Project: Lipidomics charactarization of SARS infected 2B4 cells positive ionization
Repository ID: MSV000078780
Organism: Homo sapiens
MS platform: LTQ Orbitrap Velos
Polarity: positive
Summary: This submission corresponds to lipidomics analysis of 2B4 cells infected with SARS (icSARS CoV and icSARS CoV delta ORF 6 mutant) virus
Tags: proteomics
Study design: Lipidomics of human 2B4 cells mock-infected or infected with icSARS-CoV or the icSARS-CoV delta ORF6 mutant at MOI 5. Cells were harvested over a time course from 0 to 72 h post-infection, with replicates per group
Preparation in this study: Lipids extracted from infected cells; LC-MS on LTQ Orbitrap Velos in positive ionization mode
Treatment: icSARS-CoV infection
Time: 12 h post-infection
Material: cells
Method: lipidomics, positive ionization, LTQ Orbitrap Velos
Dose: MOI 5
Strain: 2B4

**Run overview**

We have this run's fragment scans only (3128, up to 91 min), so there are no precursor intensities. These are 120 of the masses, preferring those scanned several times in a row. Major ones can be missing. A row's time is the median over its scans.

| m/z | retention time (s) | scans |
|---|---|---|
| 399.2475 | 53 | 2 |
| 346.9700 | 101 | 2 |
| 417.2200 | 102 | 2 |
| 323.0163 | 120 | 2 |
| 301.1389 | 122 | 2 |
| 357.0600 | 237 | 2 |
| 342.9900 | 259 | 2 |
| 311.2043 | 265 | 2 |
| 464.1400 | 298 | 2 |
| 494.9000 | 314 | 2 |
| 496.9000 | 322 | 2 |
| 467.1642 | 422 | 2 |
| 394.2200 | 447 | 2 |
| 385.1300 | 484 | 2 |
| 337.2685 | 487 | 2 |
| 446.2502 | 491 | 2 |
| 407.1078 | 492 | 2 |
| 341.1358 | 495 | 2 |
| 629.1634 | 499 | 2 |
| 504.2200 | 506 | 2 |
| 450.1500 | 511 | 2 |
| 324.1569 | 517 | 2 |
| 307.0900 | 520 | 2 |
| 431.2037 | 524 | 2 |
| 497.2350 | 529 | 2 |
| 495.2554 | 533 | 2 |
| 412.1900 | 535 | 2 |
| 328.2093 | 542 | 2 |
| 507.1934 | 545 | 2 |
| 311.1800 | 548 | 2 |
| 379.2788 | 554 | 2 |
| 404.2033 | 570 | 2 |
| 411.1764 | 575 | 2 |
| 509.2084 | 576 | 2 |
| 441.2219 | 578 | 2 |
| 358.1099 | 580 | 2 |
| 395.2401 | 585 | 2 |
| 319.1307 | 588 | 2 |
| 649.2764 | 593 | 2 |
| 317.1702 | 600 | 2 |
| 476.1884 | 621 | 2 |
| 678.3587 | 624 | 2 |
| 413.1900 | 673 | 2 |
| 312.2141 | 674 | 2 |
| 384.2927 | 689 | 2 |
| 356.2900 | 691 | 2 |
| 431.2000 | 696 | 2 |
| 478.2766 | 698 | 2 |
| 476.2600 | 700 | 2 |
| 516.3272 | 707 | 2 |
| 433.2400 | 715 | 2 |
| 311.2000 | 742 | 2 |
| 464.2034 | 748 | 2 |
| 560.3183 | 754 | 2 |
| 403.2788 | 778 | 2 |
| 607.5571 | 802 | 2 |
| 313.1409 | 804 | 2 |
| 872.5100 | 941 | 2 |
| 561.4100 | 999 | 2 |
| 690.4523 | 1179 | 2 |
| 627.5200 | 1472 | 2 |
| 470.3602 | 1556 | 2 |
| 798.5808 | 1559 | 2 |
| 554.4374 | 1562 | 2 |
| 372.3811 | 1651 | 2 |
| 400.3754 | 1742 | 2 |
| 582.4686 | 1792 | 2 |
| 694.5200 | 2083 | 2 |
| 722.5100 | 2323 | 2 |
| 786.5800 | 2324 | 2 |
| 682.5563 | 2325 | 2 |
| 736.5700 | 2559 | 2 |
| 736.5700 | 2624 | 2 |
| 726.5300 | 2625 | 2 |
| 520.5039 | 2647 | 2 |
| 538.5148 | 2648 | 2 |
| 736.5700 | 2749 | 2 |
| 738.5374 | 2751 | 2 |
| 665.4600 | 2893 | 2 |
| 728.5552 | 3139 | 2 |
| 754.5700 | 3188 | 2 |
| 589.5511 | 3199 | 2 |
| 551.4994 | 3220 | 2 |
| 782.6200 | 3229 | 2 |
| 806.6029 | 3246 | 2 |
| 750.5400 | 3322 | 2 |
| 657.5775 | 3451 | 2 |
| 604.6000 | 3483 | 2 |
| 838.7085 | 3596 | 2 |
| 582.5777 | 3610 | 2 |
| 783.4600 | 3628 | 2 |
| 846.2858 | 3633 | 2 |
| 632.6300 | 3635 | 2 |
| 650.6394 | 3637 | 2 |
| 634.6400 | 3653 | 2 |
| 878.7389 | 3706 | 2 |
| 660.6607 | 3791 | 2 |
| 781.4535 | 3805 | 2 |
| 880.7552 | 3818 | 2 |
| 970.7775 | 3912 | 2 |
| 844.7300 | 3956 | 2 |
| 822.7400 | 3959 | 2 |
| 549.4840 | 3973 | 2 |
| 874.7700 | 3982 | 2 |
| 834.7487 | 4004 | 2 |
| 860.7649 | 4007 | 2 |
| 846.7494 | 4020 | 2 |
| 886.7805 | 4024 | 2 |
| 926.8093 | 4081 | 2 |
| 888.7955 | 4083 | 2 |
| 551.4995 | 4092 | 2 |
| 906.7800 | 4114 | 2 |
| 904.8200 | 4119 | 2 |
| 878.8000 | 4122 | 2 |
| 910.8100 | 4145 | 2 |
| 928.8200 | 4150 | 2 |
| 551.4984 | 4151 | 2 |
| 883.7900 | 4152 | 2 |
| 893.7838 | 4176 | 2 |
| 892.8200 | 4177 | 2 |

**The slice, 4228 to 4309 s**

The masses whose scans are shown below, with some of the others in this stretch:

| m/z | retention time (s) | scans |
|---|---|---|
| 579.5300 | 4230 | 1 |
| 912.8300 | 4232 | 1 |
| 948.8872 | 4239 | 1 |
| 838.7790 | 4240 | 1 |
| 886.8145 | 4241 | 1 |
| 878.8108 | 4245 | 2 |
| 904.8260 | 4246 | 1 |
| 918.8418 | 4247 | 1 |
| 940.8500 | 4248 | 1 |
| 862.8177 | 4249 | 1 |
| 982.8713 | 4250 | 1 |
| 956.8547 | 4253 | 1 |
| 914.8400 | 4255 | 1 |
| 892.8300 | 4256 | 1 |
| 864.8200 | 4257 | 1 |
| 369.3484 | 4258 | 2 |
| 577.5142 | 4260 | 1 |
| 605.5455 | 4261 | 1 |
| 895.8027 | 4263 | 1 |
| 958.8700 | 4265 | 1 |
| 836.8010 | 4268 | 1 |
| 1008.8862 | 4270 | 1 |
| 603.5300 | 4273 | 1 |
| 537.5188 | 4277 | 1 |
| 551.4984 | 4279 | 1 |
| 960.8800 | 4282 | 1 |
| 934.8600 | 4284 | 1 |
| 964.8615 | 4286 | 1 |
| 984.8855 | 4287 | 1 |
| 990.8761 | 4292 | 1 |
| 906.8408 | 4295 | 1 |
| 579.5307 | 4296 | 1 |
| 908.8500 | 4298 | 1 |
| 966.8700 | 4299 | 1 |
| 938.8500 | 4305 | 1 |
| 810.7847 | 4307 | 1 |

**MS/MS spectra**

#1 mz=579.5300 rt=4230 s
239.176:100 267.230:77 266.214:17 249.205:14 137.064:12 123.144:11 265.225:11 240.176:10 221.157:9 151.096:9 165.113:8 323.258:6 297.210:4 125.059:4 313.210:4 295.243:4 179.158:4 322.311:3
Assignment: Ion formula C37H71O4+; adduct and structure open. This scan alone may not settle the call.

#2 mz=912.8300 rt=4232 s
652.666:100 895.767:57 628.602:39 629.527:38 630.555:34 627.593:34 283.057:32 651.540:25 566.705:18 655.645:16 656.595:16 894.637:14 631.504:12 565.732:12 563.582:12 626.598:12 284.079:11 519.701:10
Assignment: Tentative composition C59H110NO5+. This scan alone may not settle the call.

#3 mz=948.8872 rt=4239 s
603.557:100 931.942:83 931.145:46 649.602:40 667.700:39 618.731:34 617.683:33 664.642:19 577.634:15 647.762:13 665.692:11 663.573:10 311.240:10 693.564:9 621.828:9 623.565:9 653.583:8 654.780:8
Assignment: Tentative composition C60H118NO6+.

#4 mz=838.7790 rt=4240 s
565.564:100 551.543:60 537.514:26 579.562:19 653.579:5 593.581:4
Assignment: Tentative composition C52H104NO6+. This scan alone may not settle the call.

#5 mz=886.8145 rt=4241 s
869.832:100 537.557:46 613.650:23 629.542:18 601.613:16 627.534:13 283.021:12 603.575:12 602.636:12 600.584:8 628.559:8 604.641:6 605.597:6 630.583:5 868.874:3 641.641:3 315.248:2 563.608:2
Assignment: Tentative composition C57H108NO5+. This scan alone may not settle the call.

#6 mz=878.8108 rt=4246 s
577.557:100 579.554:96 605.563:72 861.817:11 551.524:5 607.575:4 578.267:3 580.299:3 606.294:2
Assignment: Tentative composition C55H108NO6+.

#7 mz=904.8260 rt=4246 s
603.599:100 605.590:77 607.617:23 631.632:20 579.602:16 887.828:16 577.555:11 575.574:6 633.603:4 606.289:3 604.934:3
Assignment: Tentative composition C57H110NO6+.

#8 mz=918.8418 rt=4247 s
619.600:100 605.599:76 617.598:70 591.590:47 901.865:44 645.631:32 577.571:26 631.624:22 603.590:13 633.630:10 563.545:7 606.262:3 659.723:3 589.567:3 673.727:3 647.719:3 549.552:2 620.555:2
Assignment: Tentative composition C58H112NO6+.

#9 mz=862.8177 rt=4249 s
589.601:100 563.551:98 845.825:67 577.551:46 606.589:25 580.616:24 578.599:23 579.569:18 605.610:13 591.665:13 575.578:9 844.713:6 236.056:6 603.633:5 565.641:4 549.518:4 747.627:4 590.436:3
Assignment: Tentative composition C55H108NO5+. This scan alone may not settle the call.

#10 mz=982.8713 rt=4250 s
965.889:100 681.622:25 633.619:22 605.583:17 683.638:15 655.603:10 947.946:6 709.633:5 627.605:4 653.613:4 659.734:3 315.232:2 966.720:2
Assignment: Tentative composition C63H116NO6+. This scan alone may not settle the call. Some main peaks are unassigned, so the spectrum may be mixed.

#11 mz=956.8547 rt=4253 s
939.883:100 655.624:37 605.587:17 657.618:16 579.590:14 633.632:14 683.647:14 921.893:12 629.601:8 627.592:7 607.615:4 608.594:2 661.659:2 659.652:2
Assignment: Tentative composition C61H114NO6+. This scan alone may not settle the call. Some main peaks are unassigned, so the spectrum may be mixed.

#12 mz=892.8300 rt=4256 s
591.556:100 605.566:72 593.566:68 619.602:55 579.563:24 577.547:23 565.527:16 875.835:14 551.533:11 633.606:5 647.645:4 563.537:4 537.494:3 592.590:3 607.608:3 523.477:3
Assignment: Ion formula C56H110NO6+; adduct and structure open. This scan alone may not settle the call.

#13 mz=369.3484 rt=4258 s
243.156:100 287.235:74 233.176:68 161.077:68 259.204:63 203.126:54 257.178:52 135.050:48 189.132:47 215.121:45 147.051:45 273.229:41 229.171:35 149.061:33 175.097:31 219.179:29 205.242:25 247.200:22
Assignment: Ion formula C27H45+; adduct and structure open. This scan alone may not settle the call. Some main peaks are unassigned, so the spectrum may be mixed.

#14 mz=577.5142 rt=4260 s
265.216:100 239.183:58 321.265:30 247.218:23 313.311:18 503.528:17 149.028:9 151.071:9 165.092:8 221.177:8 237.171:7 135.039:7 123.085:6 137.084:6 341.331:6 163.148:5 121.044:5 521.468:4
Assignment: Ion formula C37H69O4+; adduct and structure open. This scan alone may not settle the call.

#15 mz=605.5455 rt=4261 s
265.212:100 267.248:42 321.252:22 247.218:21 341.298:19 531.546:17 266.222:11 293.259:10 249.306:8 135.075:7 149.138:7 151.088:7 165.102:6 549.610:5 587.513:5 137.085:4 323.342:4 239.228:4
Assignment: Ion formula C39H73O4+; adduct and structure open. This scan alone may not settle the call.

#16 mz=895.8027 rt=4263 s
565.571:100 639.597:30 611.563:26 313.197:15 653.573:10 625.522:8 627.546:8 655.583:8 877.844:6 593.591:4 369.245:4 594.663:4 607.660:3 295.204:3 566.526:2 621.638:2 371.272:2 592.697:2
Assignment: Tentative composition C59H107O5+. This scan alone may not settle the call.

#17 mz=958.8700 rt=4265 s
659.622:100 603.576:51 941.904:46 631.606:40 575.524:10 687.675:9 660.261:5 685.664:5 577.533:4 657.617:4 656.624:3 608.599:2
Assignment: Ion formula C61H116NO6+; adduct and structure open. This scan alone may not settle the call.

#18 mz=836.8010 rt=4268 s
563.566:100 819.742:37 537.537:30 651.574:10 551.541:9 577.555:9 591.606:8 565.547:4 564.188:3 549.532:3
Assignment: Tentative composition C53H106NO5+. This scan alone may not settle the call.

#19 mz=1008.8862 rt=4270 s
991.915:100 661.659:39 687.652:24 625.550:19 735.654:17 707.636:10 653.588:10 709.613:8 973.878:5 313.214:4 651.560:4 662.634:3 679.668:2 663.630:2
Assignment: Tentative composition C65H118NO6+. This scan alone may not settle the call.

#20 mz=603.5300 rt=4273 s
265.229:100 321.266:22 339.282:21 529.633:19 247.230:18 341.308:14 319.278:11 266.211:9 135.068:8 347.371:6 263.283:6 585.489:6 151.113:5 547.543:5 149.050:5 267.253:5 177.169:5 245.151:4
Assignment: Tentative composition C39H71O4+. Some main peaks are unassigned, so the spectrum may be mixed.

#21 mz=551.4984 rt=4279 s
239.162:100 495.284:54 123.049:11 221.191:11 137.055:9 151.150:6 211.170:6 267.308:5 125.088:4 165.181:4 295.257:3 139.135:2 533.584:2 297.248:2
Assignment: Tentative composition C35H67O4+. This scan alone may not settle the call. Estimated probability 0.72.
Peaks: 239.162 C14H23O3+

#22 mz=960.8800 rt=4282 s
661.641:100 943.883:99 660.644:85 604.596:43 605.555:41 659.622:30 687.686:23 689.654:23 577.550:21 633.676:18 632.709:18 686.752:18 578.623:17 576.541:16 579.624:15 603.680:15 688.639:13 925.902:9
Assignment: Tentative composition C61H116NO6+. The selected precursor is its M+2 isotope peak.

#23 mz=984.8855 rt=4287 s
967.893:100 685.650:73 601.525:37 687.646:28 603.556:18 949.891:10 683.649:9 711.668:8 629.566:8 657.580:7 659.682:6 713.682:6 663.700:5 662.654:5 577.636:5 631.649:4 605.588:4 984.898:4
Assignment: Ion formula C63H118NO6+; adduct and structure open. This scan alone may not settle the call.

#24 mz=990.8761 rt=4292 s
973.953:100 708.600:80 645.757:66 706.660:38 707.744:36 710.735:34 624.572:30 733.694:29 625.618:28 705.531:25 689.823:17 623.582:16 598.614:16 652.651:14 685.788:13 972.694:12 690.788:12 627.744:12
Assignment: Tentative composition C65H116NO5+. This ion alone may not settle the call.

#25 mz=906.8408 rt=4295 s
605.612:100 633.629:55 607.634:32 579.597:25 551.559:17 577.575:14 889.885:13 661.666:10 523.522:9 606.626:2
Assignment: Ion formula C57H112NO6+; adduct and structure open. This scan alone may not settle the call.

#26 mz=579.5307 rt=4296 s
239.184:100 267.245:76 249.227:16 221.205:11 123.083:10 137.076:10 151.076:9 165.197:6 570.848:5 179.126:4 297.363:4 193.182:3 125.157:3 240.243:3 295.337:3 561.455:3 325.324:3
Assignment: Ion formula C37H71O4+; adduct and structure open. This scan alone may not settle the call.

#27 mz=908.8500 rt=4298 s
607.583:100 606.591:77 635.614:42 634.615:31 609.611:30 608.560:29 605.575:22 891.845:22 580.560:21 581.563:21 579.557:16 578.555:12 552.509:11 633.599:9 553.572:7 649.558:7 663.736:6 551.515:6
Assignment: Tentative composition C57H112NO6+. The selected precursor is its M+2 isotope peak.

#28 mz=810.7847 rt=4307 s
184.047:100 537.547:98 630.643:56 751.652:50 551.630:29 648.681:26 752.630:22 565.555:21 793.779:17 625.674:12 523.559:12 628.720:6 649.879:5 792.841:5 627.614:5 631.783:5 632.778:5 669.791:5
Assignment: Tentative composition C51H104NO5+.

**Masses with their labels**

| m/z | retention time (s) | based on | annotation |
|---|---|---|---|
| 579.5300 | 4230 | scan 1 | probably C37H71O4+ |
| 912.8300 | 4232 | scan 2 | tentatively C59H110NO5+ |
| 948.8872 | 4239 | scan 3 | tentatively C60H118NO6+ |
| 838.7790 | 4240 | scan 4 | tentatively C52H104NO6+ |
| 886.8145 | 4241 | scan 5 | tentatively C57H108NO5+ |
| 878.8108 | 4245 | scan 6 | tentatively C55H108NO6+ |
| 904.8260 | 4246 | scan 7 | tentatively C57H110NO6+ |
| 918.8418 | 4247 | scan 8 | tentatively C58H112NO6+ |
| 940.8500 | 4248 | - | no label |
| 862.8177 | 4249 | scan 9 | tentatively C55H108NO5+ |
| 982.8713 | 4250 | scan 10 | tentatively C63H116NO6+ (the spectrum may be mixed) |
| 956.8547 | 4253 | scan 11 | tentatively C61H114NO6+ (the spectrum may be mixed) |
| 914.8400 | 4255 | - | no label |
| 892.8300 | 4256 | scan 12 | probably C56H110NO6+ |
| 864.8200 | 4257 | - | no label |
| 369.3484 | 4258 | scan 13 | probably C27H45+ (the spectrum may be mixed) |
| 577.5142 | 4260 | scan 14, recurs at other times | probably C37H69O4+ (perhaps background, or a peak's tail) |
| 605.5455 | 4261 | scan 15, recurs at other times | probably C39H73O4+ (perhaps background, or a peak's tail) |
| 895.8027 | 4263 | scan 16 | tentatively C59H107O5+ |
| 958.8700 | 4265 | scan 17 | probably C61H116NO6+ |
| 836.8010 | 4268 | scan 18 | tentatively C53H106NO5+ |
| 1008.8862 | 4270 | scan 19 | tentatively C65H118NO6+ |
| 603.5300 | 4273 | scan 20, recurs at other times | tentatively C39H71O4+ (the spectrum may be mixed) (perhaps background, or a peak's tail) |
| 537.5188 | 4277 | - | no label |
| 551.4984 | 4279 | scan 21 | tentatively C35H67O4+ |
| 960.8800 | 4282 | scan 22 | perhaps an isotope peak of C61H116NO6+ |
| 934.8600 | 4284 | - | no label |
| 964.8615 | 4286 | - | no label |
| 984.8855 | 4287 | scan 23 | probably C63H118NO6+ |
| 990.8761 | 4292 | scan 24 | tentatively C65H116NO5+ |
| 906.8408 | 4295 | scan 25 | probably C57H112NO6+ |
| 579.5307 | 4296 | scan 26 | probably C37H71O4+ |
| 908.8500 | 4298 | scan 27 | perhaps an isotope peak of C57H112NO6+ |
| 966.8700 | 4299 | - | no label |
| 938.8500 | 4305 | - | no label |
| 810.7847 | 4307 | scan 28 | tentatively C51H104NO5+ |